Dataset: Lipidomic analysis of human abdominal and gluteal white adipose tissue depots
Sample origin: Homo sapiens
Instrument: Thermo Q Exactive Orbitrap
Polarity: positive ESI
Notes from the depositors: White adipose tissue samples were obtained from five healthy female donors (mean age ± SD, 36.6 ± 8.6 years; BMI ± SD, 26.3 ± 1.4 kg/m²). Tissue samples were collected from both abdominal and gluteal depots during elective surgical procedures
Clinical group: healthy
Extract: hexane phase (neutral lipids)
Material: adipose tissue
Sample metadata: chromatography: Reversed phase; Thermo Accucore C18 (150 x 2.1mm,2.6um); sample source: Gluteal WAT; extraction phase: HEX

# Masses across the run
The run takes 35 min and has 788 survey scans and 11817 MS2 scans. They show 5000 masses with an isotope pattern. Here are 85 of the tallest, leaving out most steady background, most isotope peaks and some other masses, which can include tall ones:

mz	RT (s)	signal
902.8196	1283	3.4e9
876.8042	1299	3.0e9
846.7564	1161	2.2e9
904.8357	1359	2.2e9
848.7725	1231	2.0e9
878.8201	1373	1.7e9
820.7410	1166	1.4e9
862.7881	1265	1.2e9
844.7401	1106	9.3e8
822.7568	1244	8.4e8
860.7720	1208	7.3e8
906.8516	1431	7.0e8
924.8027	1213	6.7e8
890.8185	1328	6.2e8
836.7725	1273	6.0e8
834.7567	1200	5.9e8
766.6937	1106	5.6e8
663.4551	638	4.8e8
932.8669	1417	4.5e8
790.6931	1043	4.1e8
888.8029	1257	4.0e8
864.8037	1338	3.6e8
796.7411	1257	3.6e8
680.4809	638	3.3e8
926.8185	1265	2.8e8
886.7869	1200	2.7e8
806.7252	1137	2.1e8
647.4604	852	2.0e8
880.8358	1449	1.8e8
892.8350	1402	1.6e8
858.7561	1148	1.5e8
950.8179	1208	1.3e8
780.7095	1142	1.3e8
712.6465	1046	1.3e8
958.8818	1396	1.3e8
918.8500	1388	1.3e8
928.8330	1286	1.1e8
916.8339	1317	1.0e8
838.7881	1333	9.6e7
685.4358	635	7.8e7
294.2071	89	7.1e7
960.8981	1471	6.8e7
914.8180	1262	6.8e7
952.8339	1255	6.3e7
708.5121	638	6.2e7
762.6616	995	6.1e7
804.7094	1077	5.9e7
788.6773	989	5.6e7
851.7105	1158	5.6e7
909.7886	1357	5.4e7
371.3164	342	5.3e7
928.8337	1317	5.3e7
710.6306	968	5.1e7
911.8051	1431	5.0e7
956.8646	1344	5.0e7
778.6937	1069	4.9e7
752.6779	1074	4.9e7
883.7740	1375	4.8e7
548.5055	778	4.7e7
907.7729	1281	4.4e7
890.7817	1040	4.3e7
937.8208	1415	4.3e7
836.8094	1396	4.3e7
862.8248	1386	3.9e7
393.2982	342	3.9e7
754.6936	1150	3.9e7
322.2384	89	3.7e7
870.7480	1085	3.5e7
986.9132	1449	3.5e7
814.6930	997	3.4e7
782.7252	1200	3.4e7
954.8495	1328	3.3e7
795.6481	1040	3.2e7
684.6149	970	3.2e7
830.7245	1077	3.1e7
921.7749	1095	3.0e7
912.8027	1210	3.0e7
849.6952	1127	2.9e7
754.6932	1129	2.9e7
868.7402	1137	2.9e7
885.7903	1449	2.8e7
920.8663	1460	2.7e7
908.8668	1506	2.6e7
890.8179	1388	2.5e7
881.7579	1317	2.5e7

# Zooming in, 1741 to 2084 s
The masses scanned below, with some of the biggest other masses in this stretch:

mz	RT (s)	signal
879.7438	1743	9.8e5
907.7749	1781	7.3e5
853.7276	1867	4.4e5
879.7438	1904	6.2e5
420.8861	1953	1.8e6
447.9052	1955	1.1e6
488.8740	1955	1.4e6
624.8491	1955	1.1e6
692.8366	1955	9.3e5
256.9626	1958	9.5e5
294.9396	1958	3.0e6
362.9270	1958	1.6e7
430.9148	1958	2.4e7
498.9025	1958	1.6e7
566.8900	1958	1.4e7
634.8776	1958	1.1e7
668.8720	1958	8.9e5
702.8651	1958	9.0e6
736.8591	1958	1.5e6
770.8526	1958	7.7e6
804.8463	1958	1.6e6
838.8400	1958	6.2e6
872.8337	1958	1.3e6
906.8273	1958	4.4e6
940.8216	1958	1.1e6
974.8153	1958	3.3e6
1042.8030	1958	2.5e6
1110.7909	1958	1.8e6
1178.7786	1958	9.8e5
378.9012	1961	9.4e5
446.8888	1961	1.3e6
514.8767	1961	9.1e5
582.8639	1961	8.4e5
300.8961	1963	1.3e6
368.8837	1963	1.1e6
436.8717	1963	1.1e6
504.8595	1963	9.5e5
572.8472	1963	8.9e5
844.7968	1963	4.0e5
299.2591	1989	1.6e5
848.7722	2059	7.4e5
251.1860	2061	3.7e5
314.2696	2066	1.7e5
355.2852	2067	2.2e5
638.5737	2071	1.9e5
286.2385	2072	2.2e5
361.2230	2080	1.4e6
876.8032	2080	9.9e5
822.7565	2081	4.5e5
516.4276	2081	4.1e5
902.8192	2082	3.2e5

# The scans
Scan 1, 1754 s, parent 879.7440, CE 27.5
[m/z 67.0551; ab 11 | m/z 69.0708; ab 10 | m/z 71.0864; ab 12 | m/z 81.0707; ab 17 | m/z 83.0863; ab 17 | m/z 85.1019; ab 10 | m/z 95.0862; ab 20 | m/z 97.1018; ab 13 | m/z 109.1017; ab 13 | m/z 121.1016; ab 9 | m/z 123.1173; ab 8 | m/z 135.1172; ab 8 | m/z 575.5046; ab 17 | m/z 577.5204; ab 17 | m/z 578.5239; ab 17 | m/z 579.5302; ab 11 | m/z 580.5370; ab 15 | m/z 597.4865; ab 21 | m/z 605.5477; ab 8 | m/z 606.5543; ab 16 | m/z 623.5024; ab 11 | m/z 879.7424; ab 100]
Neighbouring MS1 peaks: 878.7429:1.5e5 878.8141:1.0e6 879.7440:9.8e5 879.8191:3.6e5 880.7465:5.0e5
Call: Ion C55H100NaO6+, likely [M+Na]+ of C55H100O6; structure open. Estimated probability 0.81. Likely class: Glycerolipids.
Peaks:
  67.0551 C5H7+
  69.0708 C5H9+
  71.0864 C5H11+
  81.0707 C6H9+
  83.0863 C6H11+
  85.1019 C6H13+
  95.0862 C7H11+
  97.1018 C7H13+
  109.1017 C8H13+
  597.4865 C37H66NaO4+
  623.5024 C39H68NaO4+
  879.7424 precursor

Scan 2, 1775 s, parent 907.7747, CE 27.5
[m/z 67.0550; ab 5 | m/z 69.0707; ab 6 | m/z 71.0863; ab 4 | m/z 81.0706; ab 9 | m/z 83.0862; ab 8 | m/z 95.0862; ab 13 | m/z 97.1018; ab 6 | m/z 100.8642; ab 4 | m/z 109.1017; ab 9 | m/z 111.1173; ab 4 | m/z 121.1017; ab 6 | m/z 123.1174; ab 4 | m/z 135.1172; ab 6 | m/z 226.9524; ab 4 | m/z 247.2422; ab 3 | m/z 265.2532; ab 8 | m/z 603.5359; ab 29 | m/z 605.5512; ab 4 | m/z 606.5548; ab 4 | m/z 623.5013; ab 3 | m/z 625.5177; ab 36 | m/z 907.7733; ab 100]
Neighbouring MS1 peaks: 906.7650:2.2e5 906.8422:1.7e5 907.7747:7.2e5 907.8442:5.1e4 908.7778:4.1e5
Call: Level 3: C57H104O6 | [M+Na]+ | TG 54:3 or isomer. Sum composition; the individual chains are not resolved. Compound class: triacylglycerol.
Peaks:
  69.0707 C5H9+
  81.0706 C6H9+
  83.0862 C6H11+
  95.0862 C7H11+
  97.1018 C7H13+
  109.1017 C8H13+
  111.1173 C8H15+
  265.2532 C18H33O+
  625.5177 C39H70NaO4+
  907.7733 precursor

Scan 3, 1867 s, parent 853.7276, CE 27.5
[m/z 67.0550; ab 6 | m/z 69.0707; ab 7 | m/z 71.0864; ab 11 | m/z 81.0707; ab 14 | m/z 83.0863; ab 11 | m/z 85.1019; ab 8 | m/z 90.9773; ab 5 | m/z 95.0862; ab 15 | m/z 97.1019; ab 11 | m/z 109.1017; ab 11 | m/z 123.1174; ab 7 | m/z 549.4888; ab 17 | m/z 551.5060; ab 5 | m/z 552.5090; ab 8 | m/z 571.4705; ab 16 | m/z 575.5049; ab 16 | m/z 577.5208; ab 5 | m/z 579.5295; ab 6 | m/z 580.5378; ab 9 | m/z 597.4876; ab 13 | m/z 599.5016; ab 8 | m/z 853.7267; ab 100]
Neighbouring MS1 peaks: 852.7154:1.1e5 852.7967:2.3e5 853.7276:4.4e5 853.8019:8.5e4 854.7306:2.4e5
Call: Ion formula probably C53H98NaO6+.
Peaks:
  67.0550 C5H7+
  69.0707 C5H9+
  71.0864 C5H11+
  81.0707 C6H9+
  83.0863 C6H11+
  85.1019 C6H13+
  95.0862 C7H11+
  97.1019 C7H13+
  109.1017 C8H13+
  597.4876 C37H66NaO4+
  853.7267 precursor

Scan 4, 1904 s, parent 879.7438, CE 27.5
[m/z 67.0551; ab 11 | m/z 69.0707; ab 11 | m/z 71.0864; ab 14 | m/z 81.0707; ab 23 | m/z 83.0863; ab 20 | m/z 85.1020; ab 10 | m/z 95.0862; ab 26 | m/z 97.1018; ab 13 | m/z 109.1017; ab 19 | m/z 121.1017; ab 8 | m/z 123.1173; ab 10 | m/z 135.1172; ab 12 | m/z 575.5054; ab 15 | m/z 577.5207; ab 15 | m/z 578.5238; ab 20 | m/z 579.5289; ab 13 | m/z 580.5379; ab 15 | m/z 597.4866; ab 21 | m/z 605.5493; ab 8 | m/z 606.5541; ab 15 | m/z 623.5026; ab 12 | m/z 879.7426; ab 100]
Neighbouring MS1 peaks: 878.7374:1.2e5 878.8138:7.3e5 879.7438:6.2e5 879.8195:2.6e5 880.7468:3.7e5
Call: Ion C55H100NaO6+, likely [M+Na]+ of C55H100O6; structure open. Estimated probability 0.88. Likely class: Glycerolipids.
Peaks:
  67.0551 C5H7+
  69.0707 C5H9+
  71.0864 C5H11+
  81.0707 C6H9+
  83.0863 C6H11+
  85.1020 C6H13+
  95.0862 C7H11+
  97.1018 C7H13+
  109.1017 C8H13+
  597.4866 C37H66NaO4+
  605.5493 C37H74NaO4+
  623.5026 C39H68NaO4+
  879.7426 precursor

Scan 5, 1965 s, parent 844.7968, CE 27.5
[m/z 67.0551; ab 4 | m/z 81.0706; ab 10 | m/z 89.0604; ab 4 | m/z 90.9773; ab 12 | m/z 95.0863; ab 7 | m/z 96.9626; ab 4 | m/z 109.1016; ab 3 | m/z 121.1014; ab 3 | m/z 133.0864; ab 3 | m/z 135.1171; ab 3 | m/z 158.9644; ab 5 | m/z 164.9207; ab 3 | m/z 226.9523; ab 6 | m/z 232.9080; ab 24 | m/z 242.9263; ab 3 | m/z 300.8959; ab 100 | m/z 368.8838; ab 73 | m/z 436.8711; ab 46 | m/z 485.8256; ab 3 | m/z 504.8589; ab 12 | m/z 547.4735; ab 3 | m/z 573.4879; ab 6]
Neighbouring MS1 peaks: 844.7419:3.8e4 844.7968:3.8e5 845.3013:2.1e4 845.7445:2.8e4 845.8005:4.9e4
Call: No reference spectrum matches. No formula scored well. By mass alone: 95.0863 C7H11+, 81.0706 C6H9+.

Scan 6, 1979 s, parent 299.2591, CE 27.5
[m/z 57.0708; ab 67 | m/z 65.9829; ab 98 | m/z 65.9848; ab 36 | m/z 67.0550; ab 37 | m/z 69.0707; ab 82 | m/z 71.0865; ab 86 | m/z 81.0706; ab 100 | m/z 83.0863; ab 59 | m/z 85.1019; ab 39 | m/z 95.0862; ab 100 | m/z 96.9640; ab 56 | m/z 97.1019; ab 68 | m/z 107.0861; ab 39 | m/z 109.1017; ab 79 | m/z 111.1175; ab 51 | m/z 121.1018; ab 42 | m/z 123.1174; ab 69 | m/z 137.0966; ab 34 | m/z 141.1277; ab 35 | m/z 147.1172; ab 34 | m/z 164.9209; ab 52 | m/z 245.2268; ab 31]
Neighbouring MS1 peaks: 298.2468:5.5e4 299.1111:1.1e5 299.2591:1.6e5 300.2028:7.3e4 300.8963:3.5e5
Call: Ion C18H35O3+, likely [M+H]+ of C18H34O3; structure open. Estimated probability 0.80. Likely class: Fatty Acyls. The spectrum may be mixed.
Structure candidates for C18H34O3 [M+H]+, most likely first:
  9-Oxooctadecanoic acid, CCCCCCCCCC(=O)CCCCCCCC(=O)O 46%
  10-Oxooctadecanoic acid, CCCCCCCCC(=O)CCCCCCCCC(=O)O 5%
  FA 18:1+1O, CCCCCCCCC1OC1CCCCCCCC(=O)O 4%
  not listed 45%
Peaks:
  57.0708 C4H9+
  67.0550 C5H7+
  69.0707 C5H9+
  71.0865 C5H11+
  81.0706 C6H9+
  83.0863 C6H11+
  85.1019 C6H13+
  95.0862 C7H11+
  97.1019 C7H13+
  107.0861 C8H11+
  109.1017 C8H13+
  111.1175 C8H15+
  137.0966 C9H13O+
  141.1277 C9H17O+
  147.1172 C11H15+
  245.2268 C18H29+ loss of 3 H2O

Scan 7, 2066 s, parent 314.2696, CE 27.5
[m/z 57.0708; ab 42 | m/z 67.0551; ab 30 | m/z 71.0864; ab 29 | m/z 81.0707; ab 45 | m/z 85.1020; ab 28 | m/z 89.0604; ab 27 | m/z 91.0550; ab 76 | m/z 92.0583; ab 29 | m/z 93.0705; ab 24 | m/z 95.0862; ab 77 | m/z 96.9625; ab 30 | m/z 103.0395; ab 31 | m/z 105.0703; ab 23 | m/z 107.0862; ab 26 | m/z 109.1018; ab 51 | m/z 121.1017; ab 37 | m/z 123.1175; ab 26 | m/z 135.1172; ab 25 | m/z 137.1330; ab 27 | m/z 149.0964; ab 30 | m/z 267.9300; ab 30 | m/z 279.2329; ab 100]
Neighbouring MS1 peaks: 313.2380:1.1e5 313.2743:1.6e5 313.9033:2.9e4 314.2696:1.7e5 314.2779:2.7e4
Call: Ion C18H36NO3+, likely [M+NH4]+ of C18H32O3; structure open. Estimated probability 0.94.
Peaks:
  57.0708 C4H9+
  67.0551 C5H7+
  71.0864 C5H11+
  81.0707 C6H9+
  85.1020 C6H13+
  91.0550 C7H7+
  93.0705 C7H9+
  95.0862 C7H11+
  103.0395 C4H7O3+
  105.0703 C8H9+
  107.0862 C8H11+
  109.1018 C8H13+
  137.1330 C10H17+
  149.0964 C10H13O+
  279.2329 C18H31O2+ loss of H2O + NH3

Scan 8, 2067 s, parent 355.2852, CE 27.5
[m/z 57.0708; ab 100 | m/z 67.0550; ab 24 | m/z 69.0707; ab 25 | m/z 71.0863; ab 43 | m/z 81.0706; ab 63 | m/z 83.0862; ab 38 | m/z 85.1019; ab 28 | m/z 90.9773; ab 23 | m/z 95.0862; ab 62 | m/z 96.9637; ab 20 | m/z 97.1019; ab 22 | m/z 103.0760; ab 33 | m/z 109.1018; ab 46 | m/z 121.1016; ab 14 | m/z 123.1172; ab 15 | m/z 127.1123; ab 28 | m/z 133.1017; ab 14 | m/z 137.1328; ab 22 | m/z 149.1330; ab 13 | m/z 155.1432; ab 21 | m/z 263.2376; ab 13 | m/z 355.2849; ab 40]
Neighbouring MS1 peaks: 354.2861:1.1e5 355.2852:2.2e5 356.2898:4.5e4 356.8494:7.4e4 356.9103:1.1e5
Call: Composition C21H39O4+; not identified further. Estimated probability 1.00.
Peaks:
  57.0708 C4H9+
  67.0550 C5H7+
  69.0707 C5H9+
  71.0863 C5H11+
  81.0706 C6H9+
  83.0862 C6H11+
  85.1019 C6H13+
  95.0862 C7H11+
  97.1019 C7H13+
  103.0760 C5H11O2+
  109.1018 C8H13+
  127.1123 C8H15O+
  133.1017 C10H13+
  137.1328 C10H17+
  155.1432 C10H19O+
  263.2376 C18H31O+ loss of C3H8O3
  355.2849 precursor

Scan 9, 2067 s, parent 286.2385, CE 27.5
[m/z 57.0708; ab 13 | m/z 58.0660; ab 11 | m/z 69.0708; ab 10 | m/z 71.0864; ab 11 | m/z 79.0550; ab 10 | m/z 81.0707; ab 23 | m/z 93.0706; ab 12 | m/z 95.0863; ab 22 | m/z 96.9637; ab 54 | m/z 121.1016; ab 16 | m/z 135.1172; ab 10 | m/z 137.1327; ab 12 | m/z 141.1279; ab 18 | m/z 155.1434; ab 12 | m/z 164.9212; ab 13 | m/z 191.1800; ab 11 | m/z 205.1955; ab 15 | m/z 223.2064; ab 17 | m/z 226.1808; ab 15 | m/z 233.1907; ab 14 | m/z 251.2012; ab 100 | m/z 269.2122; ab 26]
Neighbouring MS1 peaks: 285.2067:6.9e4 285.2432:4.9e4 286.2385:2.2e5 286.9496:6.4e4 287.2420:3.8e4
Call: Ion C16H32NO3+, likely [M+NH4]+ of C16H28O3; structure open. Estimated probability 0.93.
Peaks:
  57.0708 C4H9+
  69.0708 C5H9+
  71.0864 C5H11+
  79.0550 C6H7+
  81.0707 C6H9+
  93.0706 C7H9+
  95.0863 C7H11+
  137.1327 C10H17+
  141.1279 C9H17O+
  155.1434 C10H19O+
  191.1800 C14H23+
  205.1955 C15H25+
  223.2064 C15H27O+ loss of CH5NO2
  226.1808 C13H24NO2+ loss of C3H8O
  233.1907 C16H25O+ loss of 2 H2O + NH3
  251.2012 C16H27O2+ loss of H2O + NH3
  269.2122 C16H29O3+ loss of NH3

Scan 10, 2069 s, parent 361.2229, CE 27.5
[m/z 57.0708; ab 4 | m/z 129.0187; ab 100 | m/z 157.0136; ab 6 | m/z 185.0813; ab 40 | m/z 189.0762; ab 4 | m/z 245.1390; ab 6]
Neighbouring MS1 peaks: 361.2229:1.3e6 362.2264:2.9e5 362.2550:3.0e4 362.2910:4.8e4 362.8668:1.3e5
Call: [M+H]+ of Tributyl citrate (C18H32O7); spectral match. CCCCOC(=O)CC(O)(CC(=O)OCCCC)C(=O)OCCCC. Compound class: Carboxylic acids and derivatives.
Peaks:
  57.0708 C4H9+
  129.0187 C5H5O4+
  157.0136 C6H5O5+
  185.0813 C9H13O4+

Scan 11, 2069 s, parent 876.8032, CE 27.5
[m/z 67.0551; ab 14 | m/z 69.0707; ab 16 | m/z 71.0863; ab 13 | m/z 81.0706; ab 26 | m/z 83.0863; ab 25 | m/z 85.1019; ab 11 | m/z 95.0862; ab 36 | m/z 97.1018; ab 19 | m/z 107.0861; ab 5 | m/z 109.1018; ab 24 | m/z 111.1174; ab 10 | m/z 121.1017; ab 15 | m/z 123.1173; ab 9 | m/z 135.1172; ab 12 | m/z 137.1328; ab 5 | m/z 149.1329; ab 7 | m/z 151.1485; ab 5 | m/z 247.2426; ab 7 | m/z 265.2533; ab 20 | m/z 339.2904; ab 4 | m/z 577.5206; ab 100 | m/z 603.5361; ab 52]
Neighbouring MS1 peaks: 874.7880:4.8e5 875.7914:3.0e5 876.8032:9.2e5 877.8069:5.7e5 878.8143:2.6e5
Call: [M+NH4]+ of TG 52:2, C55H102O6 (rule-based lipid annotation).
Peaks:
  67.0551 C5H7+
  69.0707 C5H9+
  71.0863 C5H11+
  81.0706 C6H9+
  83.0863 C6H11+
  85.1019 C6H13+
  95.0862 C7H11+
  97.1018 C7H13+
  107.0861 C8H11+
  109.1018 C8H13+
  111.1174 C8H15+
  137.1328 C10H17+
  151.1485 C11H19+
  247.2426 C18H31+
  265.2533 C18H33O+
  339.2904 C21H39O3+
  577.5206 C37H69O4+
  603.5361 C39H71O4+

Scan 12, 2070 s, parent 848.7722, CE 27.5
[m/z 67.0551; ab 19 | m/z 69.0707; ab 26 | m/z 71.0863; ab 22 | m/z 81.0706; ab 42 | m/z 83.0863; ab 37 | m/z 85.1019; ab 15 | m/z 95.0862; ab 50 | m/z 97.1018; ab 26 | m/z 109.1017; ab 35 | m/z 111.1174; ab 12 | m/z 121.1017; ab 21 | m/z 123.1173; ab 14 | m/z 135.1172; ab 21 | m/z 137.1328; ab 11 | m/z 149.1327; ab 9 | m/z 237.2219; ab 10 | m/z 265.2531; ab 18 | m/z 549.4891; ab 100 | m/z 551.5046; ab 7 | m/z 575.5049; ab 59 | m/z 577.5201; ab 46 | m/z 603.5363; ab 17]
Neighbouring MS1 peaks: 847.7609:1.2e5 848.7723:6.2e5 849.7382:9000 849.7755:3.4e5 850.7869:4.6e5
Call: triacylglycerol; TG 50:2; C53H98O6; [M+NH4]+.
Peaks:
  67.0551 C5H7+
  69.0707 C5H9+
  71.0863 C5H11+
  81.0706 C6H9+
  83.0863 C6H11+
  85.1019 C6H13+
  95.0862 C7H11+
  97.1018 C7H13+
  109.1017 C8H13+
  111.1174 C8H15+
  137.1328 C10H17+
  237.2219 C16H29O+
  265.2531 C18H33O+
  549.4891 C35H65O4+
  551.5046 C35H67O4+
  575.5049 C37H67O4+
  577.5201 C37H69O4+
  603.5363 C39H71O4+

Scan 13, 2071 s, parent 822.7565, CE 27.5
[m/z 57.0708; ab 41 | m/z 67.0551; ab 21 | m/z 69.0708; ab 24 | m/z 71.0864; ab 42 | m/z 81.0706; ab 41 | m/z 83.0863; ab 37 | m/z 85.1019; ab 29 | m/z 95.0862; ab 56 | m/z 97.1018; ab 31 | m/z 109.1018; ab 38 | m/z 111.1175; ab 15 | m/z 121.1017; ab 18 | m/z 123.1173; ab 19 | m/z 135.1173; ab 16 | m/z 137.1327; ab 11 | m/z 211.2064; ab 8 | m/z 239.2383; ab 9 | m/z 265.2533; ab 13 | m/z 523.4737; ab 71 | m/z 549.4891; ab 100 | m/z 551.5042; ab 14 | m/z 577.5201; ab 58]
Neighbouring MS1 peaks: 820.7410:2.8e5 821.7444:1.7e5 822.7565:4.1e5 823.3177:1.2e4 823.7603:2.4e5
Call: Lipid: TG 48:1 (C51H96O6, [M+NH4]+). Sum composition; the individual chains are not resolved.
Peaks:
  57.0708 C4H9+
  67.0551 C5H7+
  69.0708 C5H9+
  71.0864 C5H11+
  81.0706 C6H9+
  83.0863 C6H11+
  85.1019 C6H13+
  95.0862 C7H11+
  97.1018 C7H13+
  109.1018 C8H13+
  111.1175 C8H15+
  137.1327 C10H17+
  211.2064 C14H27O+
  239.2383 C16H31O+
  265.2533 C18H33O+
  523.4737 C33H63O4+
  549.4891 C35H65O4+
  577.5201 C37H69O4+

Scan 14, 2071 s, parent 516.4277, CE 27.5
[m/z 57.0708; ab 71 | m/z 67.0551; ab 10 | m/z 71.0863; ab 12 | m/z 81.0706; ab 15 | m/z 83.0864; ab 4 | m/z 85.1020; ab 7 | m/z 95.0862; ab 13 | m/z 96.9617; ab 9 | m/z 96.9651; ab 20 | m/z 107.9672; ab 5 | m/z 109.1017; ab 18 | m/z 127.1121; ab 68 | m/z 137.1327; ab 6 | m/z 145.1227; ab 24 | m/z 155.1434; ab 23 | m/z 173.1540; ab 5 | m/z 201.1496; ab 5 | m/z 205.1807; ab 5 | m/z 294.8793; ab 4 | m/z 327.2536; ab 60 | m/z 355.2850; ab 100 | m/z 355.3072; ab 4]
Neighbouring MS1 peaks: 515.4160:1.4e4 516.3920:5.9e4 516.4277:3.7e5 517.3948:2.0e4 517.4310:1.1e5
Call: Ion C29H58NO6+, likely [M+NH4]+ of C29H54O6; structure open. Estimated probability 0.98. Likely class: Glycerolipids.
Peaks:
  57.0708 C4H9+
  67.0551 C5H7+
  71.0863 C5H11+
  81.0706 C6H9+
  83.0864 C6H11+
  85.1020 C6H13+
  95.0862 C7H11+
  109.1017 C8H13+
  127.1121 C8H15O+
  137.1327 C10H17+
  145.1227 C8H17O2+
  155.1434 C10H19O+
  173.1540 C10H21O2+
  201.1496 C11H21O3+
  205.1807 C11H25O3+
  327.2536 C19H35O4+
  355.2850 C21H39O4+

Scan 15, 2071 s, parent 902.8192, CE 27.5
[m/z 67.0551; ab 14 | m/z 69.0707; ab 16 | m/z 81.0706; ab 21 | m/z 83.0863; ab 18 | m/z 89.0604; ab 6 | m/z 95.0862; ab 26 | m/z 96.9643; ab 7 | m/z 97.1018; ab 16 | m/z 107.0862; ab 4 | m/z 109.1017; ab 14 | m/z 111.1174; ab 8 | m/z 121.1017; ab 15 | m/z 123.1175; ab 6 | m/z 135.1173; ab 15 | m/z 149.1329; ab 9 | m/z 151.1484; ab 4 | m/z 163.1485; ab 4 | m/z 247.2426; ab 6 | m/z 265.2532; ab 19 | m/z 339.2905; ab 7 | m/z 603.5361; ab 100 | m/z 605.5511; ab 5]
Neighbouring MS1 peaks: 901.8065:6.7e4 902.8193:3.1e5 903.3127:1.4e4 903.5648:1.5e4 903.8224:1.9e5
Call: [M+NH4]+ of TG 54:3, C57H104O6 (rule-based lipid annotation).
Peaks:
  67.0551 C5H7+
  69.0707 C5H9+
  81.0706 C6H9+
  83.0863 C6H11+
  95.0862 C7H11+
  97.1018 C7H13+
  107.0862 C8H11+
  109.1017 C8H13+
  111.1174 C8H15+
  151.1484 C11H19+
  163.1485 C12H19+
  247.2426 C18H31+
  265.2532 C18H33O+
  339.2905 C21H39O3+
  603.5361 C39H71O4+

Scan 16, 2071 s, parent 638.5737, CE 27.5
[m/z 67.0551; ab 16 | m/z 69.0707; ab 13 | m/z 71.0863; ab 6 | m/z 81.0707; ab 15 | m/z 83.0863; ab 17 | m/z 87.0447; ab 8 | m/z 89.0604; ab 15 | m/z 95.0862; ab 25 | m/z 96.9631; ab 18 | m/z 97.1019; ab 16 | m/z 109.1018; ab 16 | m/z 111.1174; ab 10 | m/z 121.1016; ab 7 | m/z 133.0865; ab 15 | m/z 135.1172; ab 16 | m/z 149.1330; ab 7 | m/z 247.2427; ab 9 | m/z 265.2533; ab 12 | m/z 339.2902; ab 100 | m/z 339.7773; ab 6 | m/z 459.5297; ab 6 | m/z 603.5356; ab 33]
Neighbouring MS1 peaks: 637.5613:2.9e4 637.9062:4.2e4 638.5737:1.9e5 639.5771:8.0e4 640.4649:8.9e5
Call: [M+NH4]+ of DG 18:1_18:1, C39H72O5 (rule-based lipid annotation). Chain lengths come from the fragments; sn-positions and double-bond positions are open.
Peaks:
  67.0551 C5H7+
  69.0707 C5H9+
  71.0863 C5H11+
  81.0707 C6H9+
  83.0863 C6H11+
  87.0447 C4H7O2+
  95.0862 C7H11+
  97.1019 C7H13+
  109.1018 C8H13+
  111.1174 C8H15+
  247.2427 C18H31+
  265.2533 C18H33O+
  339.2902 C21H39O3+

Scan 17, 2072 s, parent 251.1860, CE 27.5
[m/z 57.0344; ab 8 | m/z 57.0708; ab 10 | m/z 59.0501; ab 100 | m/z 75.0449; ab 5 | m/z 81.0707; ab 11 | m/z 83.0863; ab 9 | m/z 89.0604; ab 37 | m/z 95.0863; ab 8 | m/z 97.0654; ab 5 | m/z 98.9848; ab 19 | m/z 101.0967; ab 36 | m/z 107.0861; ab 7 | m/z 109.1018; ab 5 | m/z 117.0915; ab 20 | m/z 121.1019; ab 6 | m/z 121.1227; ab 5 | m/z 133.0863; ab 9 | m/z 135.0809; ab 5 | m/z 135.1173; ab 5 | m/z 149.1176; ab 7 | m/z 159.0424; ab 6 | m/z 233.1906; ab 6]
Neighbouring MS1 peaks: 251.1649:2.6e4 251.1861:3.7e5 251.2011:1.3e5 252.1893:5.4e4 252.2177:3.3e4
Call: Ion C12H27O5+, likely [M+H]+ of C12H26O5; structure open. Estimated probability 0.98.
Peaks:
  57.0344 C3H5O+
  57.0708 C4H9+
  59.0501 C3H7O+
  75.0449 C3H7O2+
  81.0707 C6H9+
  83.0863 C6H11+
  89.0604 C4H9O2+
  95.0863 C7H11+
  97.0654 C6H9O+
  101.0967 C6H13O+
  107.0861 C8H11+
  109.1018 C8H13+
  117.0915 C6H13O2+
  133.0863 C6H13O3+
  135.0809 C9H11O+

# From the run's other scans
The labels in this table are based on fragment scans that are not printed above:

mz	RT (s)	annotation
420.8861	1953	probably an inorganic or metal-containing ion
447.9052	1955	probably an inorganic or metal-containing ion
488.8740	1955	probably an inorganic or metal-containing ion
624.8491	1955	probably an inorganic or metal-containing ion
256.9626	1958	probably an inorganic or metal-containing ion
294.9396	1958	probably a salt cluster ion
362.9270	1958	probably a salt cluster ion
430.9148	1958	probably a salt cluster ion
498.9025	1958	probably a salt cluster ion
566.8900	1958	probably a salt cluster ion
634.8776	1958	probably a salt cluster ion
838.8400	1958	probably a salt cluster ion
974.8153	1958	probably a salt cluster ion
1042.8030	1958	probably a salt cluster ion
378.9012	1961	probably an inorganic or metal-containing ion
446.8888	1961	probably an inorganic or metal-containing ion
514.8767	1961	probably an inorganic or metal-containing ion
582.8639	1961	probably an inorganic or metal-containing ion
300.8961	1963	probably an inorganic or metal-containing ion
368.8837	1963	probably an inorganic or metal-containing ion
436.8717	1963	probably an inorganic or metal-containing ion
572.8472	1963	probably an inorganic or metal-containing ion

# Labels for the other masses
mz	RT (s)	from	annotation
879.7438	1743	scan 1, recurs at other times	probably C55H100O6 [M+Na]+ (perhaps background, or a peak's tail)
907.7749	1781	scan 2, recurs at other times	tentatively TG 54:3 or an isomer, C57H104O6 [M+Na]+ (perhaps background, or a peak's tail)
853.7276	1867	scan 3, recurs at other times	tentatively C53H98NaO6+ (perhaps background, or a peak's tail)
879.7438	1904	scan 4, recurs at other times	probably C55H100O6 [M+Na]+ (perhaps background, or a peak's tail)
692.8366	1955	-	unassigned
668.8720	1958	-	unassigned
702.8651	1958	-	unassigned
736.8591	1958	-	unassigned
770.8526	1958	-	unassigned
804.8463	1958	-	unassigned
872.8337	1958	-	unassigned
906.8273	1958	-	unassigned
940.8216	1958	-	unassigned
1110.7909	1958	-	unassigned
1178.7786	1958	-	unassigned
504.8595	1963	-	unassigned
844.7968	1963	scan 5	unassigned
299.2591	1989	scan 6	probably C18H34O3 [M+H]+ (the spectrum may be mixed)
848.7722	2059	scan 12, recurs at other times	TG 50:2, C53H98O6 [M+NH4]+ (perhaps background, or a peak's tail)
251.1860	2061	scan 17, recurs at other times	probably C12H26O5 [M+H]+ (perhaps background, or a peak's tail)
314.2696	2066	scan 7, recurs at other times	probably C18H32O3 [M+NH4]+ (perhaps background, or a peak's tail)
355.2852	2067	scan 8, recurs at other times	C21H39O4+ (perhaps background, or a peak's tail)
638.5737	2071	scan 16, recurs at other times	DG 18:1_18:1, C39H72O5 [M+NH4]+ (perhaps background, or a peak's tail)
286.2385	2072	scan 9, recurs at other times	probably C16H28O3 [M+NH4]+ (perhaps background, or a peak's tail)
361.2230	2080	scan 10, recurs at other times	putatively Tributyl citrate, C18H32O7 [M+H]+, usually a lab contaminant (perhaps background, or a peak's tail)
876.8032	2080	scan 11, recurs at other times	TG 52:2, C55H102O6 [M+NH4]+ (perhaps background, or a peak's tail)
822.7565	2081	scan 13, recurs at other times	TG 48:1, C51H96O6 [M+NH4]+ (perhaps background, or a peak's tail)
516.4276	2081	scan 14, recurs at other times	probably C29H54O6 [M+NH4]+ (perhaps background, or a peak's tail)
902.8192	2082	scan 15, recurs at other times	TG 54:3, C57H104O6 [M+NH4]+ (perhaps background, or a peak's tail)